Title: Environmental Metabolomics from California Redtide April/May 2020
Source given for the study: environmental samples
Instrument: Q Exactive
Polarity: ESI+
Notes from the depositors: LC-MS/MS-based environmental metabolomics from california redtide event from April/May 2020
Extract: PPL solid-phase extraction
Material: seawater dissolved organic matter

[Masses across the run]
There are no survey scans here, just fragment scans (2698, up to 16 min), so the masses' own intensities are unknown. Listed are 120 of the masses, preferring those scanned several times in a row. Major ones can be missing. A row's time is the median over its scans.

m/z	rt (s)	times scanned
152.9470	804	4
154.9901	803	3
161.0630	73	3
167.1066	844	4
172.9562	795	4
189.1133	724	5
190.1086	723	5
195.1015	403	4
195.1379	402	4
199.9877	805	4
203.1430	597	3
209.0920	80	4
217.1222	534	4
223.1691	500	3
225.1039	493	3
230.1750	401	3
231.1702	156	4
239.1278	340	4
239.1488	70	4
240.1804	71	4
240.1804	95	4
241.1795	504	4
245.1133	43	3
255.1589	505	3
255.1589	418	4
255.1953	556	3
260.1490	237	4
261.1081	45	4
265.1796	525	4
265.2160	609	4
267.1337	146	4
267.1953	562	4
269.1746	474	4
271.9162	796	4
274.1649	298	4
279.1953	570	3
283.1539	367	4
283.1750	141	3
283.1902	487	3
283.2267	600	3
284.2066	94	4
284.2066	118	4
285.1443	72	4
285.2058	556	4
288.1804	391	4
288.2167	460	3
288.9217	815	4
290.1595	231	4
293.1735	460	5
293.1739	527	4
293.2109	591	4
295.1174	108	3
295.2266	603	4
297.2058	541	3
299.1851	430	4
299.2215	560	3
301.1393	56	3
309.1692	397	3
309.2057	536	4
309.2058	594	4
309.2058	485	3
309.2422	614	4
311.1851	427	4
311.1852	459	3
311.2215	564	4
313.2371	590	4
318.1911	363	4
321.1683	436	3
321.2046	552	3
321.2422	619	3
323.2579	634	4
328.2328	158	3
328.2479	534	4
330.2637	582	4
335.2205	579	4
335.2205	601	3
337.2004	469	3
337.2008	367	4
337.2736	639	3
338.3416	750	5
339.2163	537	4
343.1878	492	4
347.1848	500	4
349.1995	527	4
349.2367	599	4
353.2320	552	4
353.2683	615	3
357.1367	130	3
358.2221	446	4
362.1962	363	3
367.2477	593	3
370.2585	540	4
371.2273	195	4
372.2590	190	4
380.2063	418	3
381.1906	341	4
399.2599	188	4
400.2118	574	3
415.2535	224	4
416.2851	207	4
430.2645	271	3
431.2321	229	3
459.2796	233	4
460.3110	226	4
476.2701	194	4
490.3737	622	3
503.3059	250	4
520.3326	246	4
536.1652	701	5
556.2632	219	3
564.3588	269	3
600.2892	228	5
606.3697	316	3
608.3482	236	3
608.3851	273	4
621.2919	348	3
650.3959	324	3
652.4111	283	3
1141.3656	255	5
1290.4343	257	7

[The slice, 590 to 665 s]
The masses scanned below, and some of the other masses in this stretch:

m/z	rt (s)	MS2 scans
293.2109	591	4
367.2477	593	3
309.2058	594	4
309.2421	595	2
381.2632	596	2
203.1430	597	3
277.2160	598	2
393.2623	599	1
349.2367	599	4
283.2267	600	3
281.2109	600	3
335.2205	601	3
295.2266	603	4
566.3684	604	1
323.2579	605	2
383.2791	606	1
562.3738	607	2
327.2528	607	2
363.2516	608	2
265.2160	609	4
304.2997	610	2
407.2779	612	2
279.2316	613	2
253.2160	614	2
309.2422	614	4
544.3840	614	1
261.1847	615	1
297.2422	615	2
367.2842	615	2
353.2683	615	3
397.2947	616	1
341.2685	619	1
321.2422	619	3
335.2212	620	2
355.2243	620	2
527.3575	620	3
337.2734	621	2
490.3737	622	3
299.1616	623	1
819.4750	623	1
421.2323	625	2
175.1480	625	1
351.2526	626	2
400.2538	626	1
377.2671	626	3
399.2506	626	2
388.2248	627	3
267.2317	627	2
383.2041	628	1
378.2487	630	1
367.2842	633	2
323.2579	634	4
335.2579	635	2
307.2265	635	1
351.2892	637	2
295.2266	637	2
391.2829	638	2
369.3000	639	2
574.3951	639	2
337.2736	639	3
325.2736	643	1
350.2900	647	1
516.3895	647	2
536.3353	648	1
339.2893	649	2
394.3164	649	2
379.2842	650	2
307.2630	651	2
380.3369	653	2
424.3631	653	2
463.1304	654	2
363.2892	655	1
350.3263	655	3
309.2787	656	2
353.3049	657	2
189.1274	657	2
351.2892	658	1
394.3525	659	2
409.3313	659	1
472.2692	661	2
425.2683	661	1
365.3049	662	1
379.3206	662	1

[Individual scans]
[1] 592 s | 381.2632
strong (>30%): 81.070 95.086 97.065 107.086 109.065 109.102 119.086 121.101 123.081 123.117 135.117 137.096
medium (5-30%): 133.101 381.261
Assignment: Composition C22H37O5+; not identified further.
Assigned peaks: 81.070: C6H9+; 95.086: C7H11+; 97.065: C6H9O+; 107.086: C8H11+; 109.065: C7H9O+; 109.102: C8H13+; 119.086: C9H11+; 123.117: C9H15+; 381.261: precursor

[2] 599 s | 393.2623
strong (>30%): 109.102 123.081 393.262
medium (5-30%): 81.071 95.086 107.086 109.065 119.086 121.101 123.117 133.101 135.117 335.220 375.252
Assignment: Formula C23H36O5 ([M+H]+), rings plus double bonds: 6. No structure assigned.
Assigned peaks: 81.071: C6H9+; 95.086: C7H11+; 107.086: C8H11+; 109.065: C7H9O+; 109.102: C8H13+; 119.086: C9H11+; 123.117: C9H15+; 393.262: precursor

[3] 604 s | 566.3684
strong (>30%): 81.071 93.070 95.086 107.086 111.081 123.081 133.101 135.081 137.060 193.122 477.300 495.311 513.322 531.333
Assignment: Likely formula C31H48O8 ([M+NH4]+, ion C31H52NO8+).
Assigned peaks: 81.071: C6H9+; 93.070: C7H9+; 95.086: C7H11+; 107.086: C8H11+; 111.081: C7H11O+; 135.081: C9H11O+; 137.060: C8H9O2+; 193.122: C12H17O2+; 477.300: C31H41O4+; 495.311: C31H43O5+; 513.322: C31H45O6+; 531.333: C31H47O7+

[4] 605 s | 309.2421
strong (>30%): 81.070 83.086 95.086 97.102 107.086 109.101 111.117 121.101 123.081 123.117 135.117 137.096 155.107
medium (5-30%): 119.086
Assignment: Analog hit: FA 18:2 | [M+H]+ | delta +27.9949 | +CO. That gives C19H32O3 ([M+H]+). The scaffold is a hypothesis.
Assigned peaks: 81.070: C6H9+; 83.086: C6H11+; 95.086: C7H11+; 97.102: C7H13+; 107.086: C8H11+; 109.101: C8H13+; 111.117: C8H15+; 119.086: C9H11+; 123.117: C9H15+

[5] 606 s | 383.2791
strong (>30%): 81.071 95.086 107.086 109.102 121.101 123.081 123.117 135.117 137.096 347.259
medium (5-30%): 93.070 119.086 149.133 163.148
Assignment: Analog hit: Isomuronic acid | CC(=O)CCCCCCCCCCCCCC1OC(=O)C(C)=C1C(=O)O | [M+H]+ | delta +16.0313 | +CH4. Ion C22H39O5+, neutral C22H38O5. The link is tentative.
Assigned peaks: 81.071: C6H9+; 93.070: C7H9+; 95.086: C7H11+; 107.086: C8H11+; 109.102: C8H13+; 119.086: C9H11+; 123.117: C9H15+; 149.133: C11H17+; 163.148: C12H19+; 347.259: C22H35O3+

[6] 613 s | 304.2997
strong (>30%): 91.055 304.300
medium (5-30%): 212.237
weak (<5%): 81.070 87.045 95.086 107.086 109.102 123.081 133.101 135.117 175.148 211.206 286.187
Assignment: Composition C21H38N+; not identified further. Likely class: Benzene and substituted derivatives.
Assigned peaks: 91.055: C7H7+; 212.237: C14H30N+; 304.300: precursor

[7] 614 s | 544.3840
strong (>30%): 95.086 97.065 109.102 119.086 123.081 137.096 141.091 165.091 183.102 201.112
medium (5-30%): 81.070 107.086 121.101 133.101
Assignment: Likely formula C29H50O8 ([M+NH4]+, ion C29H54NO8+).
Assigned peaks: 81.070: C6H9+; 95.086: C7H11+; 97.065: C6H9O+; 107.086: C8H11+; 109.102: C8H13+; 119.086: C9H11+; 141.091: C8H13O2+; 165.091: C10H13O2+; 183.102: C10H15O3+; 201.112: C10H17O4+

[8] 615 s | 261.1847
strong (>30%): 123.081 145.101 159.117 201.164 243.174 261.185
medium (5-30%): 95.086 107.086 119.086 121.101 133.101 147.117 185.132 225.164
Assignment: Composition C17H25O2+; not identified further.
Assigned peaks: 95.086: C7H11+; 107.086: C8H11+; 119.086: C9H11+; 145.101: C11H13+; 159.117: C12H15+; 185.132: C14H17+; 201.164: C15H21+; 225.164: C17H21+; 243.174: C17H23O+; 261.185: precursor

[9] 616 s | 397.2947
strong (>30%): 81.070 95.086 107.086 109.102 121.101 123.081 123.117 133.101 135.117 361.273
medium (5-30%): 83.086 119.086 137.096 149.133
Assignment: Composition C23H41O5+; not identified further.
Assigned peaks: 81.070: C6H9+; 83.086: C6H11+; 95.086: C7H11+; 107.086: C8H11+; 109.102: C8H13+; 119.086: C9H11+; 123.117: C9H15+; 149.133: C11H17+

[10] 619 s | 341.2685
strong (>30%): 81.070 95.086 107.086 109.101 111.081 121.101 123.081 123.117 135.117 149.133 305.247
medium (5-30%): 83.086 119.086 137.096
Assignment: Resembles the [M+H]+ spectrum of FA 20:2 (m/z 309.2788); the precursor differs by +O2. Formula C20H36O4, [M+H]+. The formula is firmer than the structure.
Assigned peaks: 81.070: C6H9+; 83.086: C6H11+; 95.086: C7H11+; 107.086: C8H11+; 109.101: C8H13+; 111.081: C7H11O+; 119.086: C9H11+; 123.117: C9H15+; 149.133: C11H17+; 305.247: C20H33O2+

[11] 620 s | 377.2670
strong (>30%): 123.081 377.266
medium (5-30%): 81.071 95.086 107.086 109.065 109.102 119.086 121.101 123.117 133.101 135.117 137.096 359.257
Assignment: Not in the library, but it fragments like 5-(1,2,4a,5-tetramethyl-7-oxo-3,4,8,8a-tetrahydro-2H-naphthalen-1-yl)-3-methylpentanoic acid (CC1=CC(=O)CC2C1(C)CCC(C)C2(C)CCC(C)CC(=O)O) offset by +56.0262 = +C3H4O. That gives C23H36O4 ([M+H]+). The scaffold is a hypothesis.
Assigned peaks: 81.071: C6H9+; 95.086: C7H11+; 107.086: C8H11+; 109.065: C7H9O+; 109.102: C8H13+; 119.086: C9H11+; 123.117: C9H15+; 377.266: precursor

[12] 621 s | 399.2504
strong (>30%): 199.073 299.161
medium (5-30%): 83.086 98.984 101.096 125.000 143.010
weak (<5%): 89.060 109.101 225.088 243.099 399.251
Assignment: Comes out with scan 11, and together they fit one molecule, C23H36O4, as [M+H]+ there and [M+Na]+ here. Going by this scan only: C18H39O7P, seen as [M+H]+. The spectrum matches Tri(butoxyethyl)phosphate, CCCCOCCOP(=O)(OCCOCCCC)OCCOCCCC (MSI level 2).
Assigned peaks: 83.086: C6H11+; 98.984: H4O4P+; 101.096: C6H13O+ from *CCOCCCC; 125.000: C2H6O4P+; 143.010: C2H8O5P+; 199.073: C6H16O5P+; 225.088: C8H18O5P+; 243.099: C8H20O6P+; 299.161: C12H28O6P+ from *OP(=O)(OCCOCCCC)OCCOCCCC; 399.251: precursor

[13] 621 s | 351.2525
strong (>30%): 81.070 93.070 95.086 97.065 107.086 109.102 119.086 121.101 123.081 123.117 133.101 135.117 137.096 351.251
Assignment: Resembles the [M+H]+ spectrum of FA 20:3 (m/z 307.2632); the precursor differs by +CO2. So [M+H]+ of C21H34O4. The formula is firmer than the structure.
Assigned peaks: 81.070: C6H9+; 93.070: C7H9+; 95.086: C7H11+; 97.065: C6H9O+; 107.086: C8H11+; 109.102: C8H13+; 119.086: C9H11+; 123.117: C9H15+; 351.251: precursor

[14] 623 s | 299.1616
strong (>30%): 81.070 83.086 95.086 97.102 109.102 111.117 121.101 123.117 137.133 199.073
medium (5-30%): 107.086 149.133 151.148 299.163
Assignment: Composition C12H28O6P+; not identified further. May be an in-source fragment.
Assigned peaks: 81.070: C6H9+; 83.086: C6H11+; 95.086: C7H11+; 97.102: C7H13+; 107.086: C8H11+; 109.102: C8H13+; 111.117: C8H15+; 123.117: C9H15+; 137.133: C10H17+; 149.133: C11H17+; 151.148: C11H19+; 199.073: C6H16O5P+; 299.163: precursor

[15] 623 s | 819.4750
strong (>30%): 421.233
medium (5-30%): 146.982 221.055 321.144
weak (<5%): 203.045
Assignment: Appears at about the same time as scan 12, and the two masses fit one molecule, C18H39O7P, as [M+H]+ there and [2M+Na]+ here. So this ion is probably C36H78NaO14P2+.
Assigned peaks: 221.055: C6H15NaO5P+; 321.144: C12H27NaO6P+; 421.233: C18H39NaO7P+

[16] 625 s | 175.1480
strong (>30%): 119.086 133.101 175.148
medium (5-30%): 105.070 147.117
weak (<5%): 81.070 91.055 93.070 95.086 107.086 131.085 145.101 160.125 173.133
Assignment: Composition C13H19+; not identified further.
Assigned peaks: 105.070: C8H9+; 119.086: C9H11+; 175.148: precursor

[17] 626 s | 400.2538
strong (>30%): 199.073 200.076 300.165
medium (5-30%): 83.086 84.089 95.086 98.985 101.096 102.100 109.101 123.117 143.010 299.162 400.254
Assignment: Likely Tri(butoxyethyl)phosphate, CCCCOCCOP(=O)(OCCOCCCC)OCCOCCCC (C18H39O7P, [M+H]+). What was isolated is the M+1 isotope of that ion.

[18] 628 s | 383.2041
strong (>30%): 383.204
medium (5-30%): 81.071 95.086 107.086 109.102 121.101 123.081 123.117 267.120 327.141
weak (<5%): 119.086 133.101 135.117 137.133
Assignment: Tentatively Tributyl citrate, CCCCOC(=O)CC(O)(CC(=O)OCCCC)C(=O)OCCCC or a related isomer (C18H32O7, [M+Na]+).
Assigned peaks: 81.071: C6H9+; 95.086: C7H11+; 107.086: C8H11+; 109.102: C8H13+; 119.086: C9H11+; 123.117: C9H15+; 137.133: C10H17+; 267.120: C12H20NaO5+; 327.141: C14H24NaO7+; 383.204: precursor
Possible structures for C18H32O7 [M+Na]+ (probability): Tributyl citrate, CCCCOC(=O)CC(O)(CC(=O)OCCCC)C(=O)OCCCC (0.36); tris(2-methylpropyl) 2-hydroxypropane-1,2,3-tricarboxylate, CC(C)COC(=O)CC(O)(CC(=O)OCC(C)C)C(=O)OCC(C)C (0.04); something else (0.60)

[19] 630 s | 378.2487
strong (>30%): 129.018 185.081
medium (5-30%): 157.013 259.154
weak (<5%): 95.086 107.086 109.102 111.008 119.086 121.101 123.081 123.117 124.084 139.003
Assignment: Appears at about the same time as scan 18, and together they fit one molecule, C18H32O7, as [M+Na]+ there and [M+NH4]+ here. [M+NH4]+, C18H32O7, CCCCOC(=O)CC(O)(CC(=O)OCCCC)C(=O)OCCCC, Tributyl citrate [level 2].
Assigned peaks: 111.008: C5H3O3+; 129.018: C5H5O4+; 157.013: C6H5O5+; 185.081: C9H13O4+; 259.154: C13H23O5+

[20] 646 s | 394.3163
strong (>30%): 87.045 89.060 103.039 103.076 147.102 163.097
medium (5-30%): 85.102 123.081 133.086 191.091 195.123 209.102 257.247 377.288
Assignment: Likely formula C20H40O6 ([M+NH4]+, ion C20H44NO6+).
Assigned peaks: 85.102: C6H13+; 87.045: C4H7O2+; 89.060: C4H9O2+; 103.039: C4H7O3+; 103.076: C5H11O2+; 147.102: C7H15O3+; 163.097: C7H15O4+; 191.091: C8H15O5+; 195.123: C8H19O5+; 209.102: C8H17O6+; 257.247: C16H33O2+
Possible structures for C20H40O6 [M+NH4]+ (probability): 2-[2-[2-(2-dodecoxyethoxy)ethoxy]ethoxy]acetic acid, CCCCCCCCCCCCOCCOCCOCCOCC(=O)O (0.37); something else (0.63)

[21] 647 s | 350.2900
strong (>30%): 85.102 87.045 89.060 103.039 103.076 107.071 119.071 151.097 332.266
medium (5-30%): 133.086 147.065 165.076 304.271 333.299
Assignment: Likely formula C18H36O5 ([M+NH4]+, ion C18H40NO5+).
Assigned peaks: 85.102: C6H13+; 87.045: C4H7O2+; 103.039: C4H7O3+; 103.076: C5H11O2+; 107.071: C4H11O3+; 119.071: C5H11O3+; 147.065: C6H11O4+; 151.097: C6H15O4+; 165.076: C6H13O5+

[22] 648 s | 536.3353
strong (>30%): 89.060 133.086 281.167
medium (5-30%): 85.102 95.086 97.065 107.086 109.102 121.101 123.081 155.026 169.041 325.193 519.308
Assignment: Small ions: 109.102 C8H13+, 107.086 C8H11+, 97.065 C6H9O+, 95.086 C7H11+, 89.060 C4H9O2+, 85.102 C6H13+. Tentative formulas, best first: C26H51NO8P+ 0.44.

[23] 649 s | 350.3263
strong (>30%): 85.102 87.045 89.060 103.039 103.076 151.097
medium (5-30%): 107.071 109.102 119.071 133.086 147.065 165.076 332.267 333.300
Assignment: Likely formula C19H40O4 ([M+NH4]+, ion C19H44NO4+).
Assigned peaks: 85.102: C6H13+; 87.045: C4H7O2+; 103.039: C4H7O3+; 103.076: C5H11O2+; 107.071: C4H11O3+; 109.102: C8H13+; 119.071: C5H11O3+; 151.097: C6H15O4+; 333.300: C19H41O4+
Possible structures for C19H40O4 [M+NH4]+ (probability): 2-[2-(2-tridecoxyethoxy)ethoxy]ethanol, CCCCCCCCCCCCCOCCOCCOCCO (0.45); 2-[2-[2-(11-methyldodecoxy)ethoxy]ethoxy]ethanol, CC(C)CCCCCCCCCCOCCOCCOCCO (0.04); something else (0.51)

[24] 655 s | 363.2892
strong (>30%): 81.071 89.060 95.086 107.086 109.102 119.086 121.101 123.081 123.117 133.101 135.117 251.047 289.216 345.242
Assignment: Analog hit: FA 20:3 | [M+H]+ | delta +56.0262 | +C3H4O. Likely C23H38O3, observed as [M+H]+. The link is tentative.
Assigned peaks: 81.071: C6H9+; 95.086: C7H11+; 107.086: C8H11+; 109.102: C8H13+; 119.086: C9H11+; 123.117: C9H15+

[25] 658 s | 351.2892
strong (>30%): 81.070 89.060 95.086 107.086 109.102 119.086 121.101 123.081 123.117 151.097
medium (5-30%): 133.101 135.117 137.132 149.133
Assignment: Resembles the [M+H]+ spectrum of FA 20:2 (m/z 309.2788); the precursor differs by +C2H2O. That gives C22H38O3 ([M+H]+). The link is tentative.
Assigned peaks: 81.070: C6H9+; 95.086: C7H11+; 107.086: C8H11+; 109.102: C8H13+; 119.086: C9H11+; 123.117: C9H15+; 137.132: C10H17+; 149.133: C11H17+

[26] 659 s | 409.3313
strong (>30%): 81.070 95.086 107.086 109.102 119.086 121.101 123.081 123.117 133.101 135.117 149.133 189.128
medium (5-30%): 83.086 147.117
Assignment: Composition C25H45O4+; not identified further.
Assigned peaks: 81.070: C6H9+; 83.086: C6H11+; 95.086: C7H11+; 107.086: C8H11+; 109.102: C8H13+; 119.086: C9H11+; 123.117: C9H15+; 149.133: C11H17+; 189.128: C13H17O+

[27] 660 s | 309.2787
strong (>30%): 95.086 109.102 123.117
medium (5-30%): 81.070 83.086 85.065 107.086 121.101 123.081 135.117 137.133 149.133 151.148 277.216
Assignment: Likely formula C20H36O2 ([M+H]+, ion C20H37O2+).
Assigned peaks: 81.070: C6H9+; 83.086: C6H11+; 85.065: C5H9O+; 95.086: C7H11+; 107.086: C8H11+; 109.102: C8H13+; 123.117: C9H15+; 137.133: C10H17+; 149.133: C11H17+; 151.148: C11H19+

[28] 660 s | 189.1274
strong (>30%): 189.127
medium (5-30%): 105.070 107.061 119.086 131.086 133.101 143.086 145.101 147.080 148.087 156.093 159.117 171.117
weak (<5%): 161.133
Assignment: Composition C13H17O+; not identified further.
Assigned peaks: 105.070: C8H9+; 119.086: C9H11+; 131.086: C10H11+; 143.086: C11H11+; 145.101: C11H13+; 147.080: C10H11O+; 156.093: C12H12+•; 159.117: C12H15+; 161.133: C12H17+; 171.117: C13H15+; 189.127: precursor

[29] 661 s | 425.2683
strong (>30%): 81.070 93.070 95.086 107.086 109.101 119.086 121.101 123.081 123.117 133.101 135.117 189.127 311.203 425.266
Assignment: Best ion formula, uncertain: C27H37O4+.
Assigned peaks: 81.070: C6H9+; 93.070: C7H9+; 95.086: C7H11+; 107.086: C8H11+; 109.101: C8H13+; 119.086: C9H11+; 123.117: C9H15+; 189.127: C13H17O+; 425.266: precursor

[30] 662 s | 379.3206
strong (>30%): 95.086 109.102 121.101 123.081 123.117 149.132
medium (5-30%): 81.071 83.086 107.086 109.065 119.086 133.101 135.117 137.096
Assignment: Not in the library, but it fragments like FA 20:2 offset by +70.0419 = +C4H6O. So [M+H]+ of C24H42O3. The link is tentative.
Assigned peaks: 81.071: C6H9+; 83.086: C6H11+; 95.086: C7H11+; 107.086: C8H11+; 109.065: C7H9O+; 109.102: C8H13+; 119.086: C9H11+; 123.117: C9H15+; 149.132: C11H17+

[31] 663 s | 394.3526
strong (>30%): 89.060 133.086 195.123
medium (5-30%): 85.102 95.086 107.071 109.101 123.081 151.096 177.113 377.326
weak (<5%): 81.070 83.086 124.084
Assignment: Likely formula C21H44O5 ([M+NH4]+, ion C21H48NO5+).
Assigned peaks: 85.102: C6H13+; 95.086: C7H11+; 107.071: C4H11O3+; 109.101: C8H13+; 151.096: C6H15O4+; 195.123: C8H19O5+; 377.326: C21H45O5+
Possible structures for C21H44O5 [M+NH4]+ (probability): 2-[2-[2-(2-tridecoxyethoxy)ethoxy]ethoxy]ethanol, CCCCCCCCCCCCCOCCOCCOCCOCCO (0.13); 2-[2-[2-(2-tridecan-7-yloxyethoxy)ethoxy]ethoxy]ethanol, CCCCCCC(CCCCCC)OCCOCCOCCOCCO (0.06); CCCCCCCCCCCC(C)OCCOCCOCCOCCO (in silico) (0.04); something else (0.77)

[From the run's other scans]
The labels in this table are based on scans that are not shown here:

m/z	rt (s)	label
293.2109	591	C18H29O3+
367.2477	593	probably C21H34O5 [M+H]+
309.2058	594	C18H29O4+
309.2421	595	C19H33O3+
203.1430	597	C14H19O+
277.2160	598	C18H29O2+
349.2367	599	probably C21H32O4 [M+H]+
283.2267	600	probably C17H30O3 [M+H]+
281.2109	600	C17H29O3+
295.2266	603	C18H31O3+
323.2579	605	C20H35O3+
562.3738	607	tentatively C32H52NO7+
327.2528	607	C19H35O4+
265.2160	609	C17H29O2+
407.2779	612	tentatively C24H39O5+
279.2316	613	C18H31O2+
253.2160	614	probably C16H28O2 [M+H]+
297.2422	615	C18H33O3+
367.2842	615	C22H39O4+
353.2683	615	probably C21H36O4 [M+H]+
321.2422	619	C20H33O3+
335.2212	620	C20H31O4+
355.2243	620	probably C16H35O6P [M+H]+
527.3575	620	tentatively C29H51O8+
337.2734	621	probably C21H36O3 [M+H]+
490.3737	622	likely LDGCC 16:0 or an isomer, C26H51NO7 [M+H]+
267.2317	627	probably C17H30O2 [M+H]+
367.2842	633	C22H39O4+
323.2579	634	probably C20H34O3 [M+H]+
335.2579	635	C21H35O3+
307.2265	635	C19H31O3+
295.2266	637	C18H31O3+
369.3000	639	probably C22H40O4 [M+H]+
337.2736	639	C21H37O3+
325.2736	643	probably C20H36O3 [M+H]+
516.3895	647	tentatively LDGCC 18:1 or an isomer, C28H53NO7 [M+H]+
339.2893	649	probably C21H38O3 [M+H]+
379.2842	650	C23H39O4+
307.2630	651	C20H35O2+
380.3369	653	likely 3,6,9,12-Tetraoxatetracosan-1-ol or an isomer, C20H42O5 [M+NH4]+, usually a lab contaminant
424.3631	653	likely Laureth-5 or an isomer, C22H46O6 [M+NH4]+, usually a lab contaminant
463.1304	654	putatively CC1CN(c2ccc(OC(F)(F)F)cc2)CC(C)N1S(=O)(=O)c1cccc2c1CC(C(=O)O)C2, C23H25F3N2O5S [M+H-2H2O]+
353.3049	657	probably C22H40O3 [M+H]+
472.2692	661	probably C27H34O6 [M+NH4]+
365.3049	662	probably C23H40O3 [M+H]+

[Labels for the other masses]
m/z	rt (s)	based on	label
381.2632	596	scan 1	C22H37O5+
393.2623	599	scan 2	probably C23H36O5 [M+H]+
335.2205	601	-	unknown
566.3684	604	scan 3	probably C31H48O8 [M+NH4]+
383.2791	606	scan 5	probably C22H38O5 [M+H]+
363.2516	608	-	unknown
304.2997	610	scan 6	C21H38N+
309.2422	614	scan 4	probably C19H32O3 [M+H]+
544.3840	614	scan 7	probably C29H50O8 [M+NH4]+
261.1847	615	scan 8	C17H25O2+
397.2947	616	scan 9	C23H41O5+
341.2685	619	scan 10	probably C20H36O4 [M+H]+
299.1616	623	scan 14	probably C12H28O6P+
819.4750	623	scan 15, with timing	probably [2M+Na]+ of the molecule that gives 399.2506 (putatively Tri(butoxyethyl)phosphate), usually a lab contaminant
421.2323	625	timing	probably [M+Na]+ of the molecule that gives 399.2506 (putatively Tri(butoxyethyl)phosphate), usually a lab contaminant
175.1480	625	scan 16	C13H19+
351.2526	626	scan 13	probably C21H34O4 [M+H]+
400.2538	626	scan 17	perhaps an isotope peak of C18H40O7P+
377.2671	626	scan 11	probably C23H36O4 [M+H]+
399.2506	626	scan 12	putatively Tri(butoxyethyl)phosphate, C18H39O7P [M+H]+, usually a lab contaminant
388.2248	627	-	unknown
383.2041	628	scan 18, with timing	probably [M+Na]+ of the molecule that gives 378.2487 (putatively Tributyl citrate), usually a lab contaminant
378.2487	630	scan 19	putatively Tributyl citrate, C18H32O7 [M+NH4]+, usually a lab contaminant
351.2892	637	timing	probably [M+H-H2O]+ of the molecule that gives 369.3000 (C22H40O4)
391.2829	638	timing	probably [M+Na]+ of the molecule that gives 369.3000 (C22H40O4)
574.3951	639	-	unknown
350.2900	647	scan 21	probably C18H36O5 [M+NH4]+
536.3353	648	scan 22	unknown
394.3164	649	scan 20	probably C20H40O6 [M+NH4]+
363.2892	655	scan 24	probably C23H38O3 [M+H]+
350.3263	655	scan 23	probably C19H40O4 [M+NH4]+
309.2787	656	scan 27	probably C20H36O2 [M+H]+
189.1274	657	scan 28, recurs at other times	C13H17O+ (perhaps background, or a peak's tail)
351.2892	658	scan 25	probably C22H38O3 [M+H]+
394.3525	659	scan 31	probably C21H44O5 [M+NH4]+
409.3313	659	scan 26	C25H45O4+
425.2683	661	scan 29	tentatively C27H37O4+
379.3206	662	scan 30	probably C24H42O3 [M+H]+

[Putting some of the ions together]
- At 626 s, 3 masses probably come from one molecule, putatively Tri(butoxyethyl)phosphate (C18H39O7P), usually a lab contaminant: 399.2506 [M+H]+, 421.2323 [M+Na]+ and 819.4750 [2M+Na]+.
- At 630 s, 2 masses probably come from one molecule, putatively Tributyl citrate (C18H32O7), usually a lab contaminant: 378.2487 [M+NH4]+ and 383.2041 [M+Na]+.
- At 639 s, 3 masses probably come from one molecule, C22H40O4: 369.3000 [M+H]+, 391.2829 [M+Na]+ and 351.2892 [M+H-H2O]+.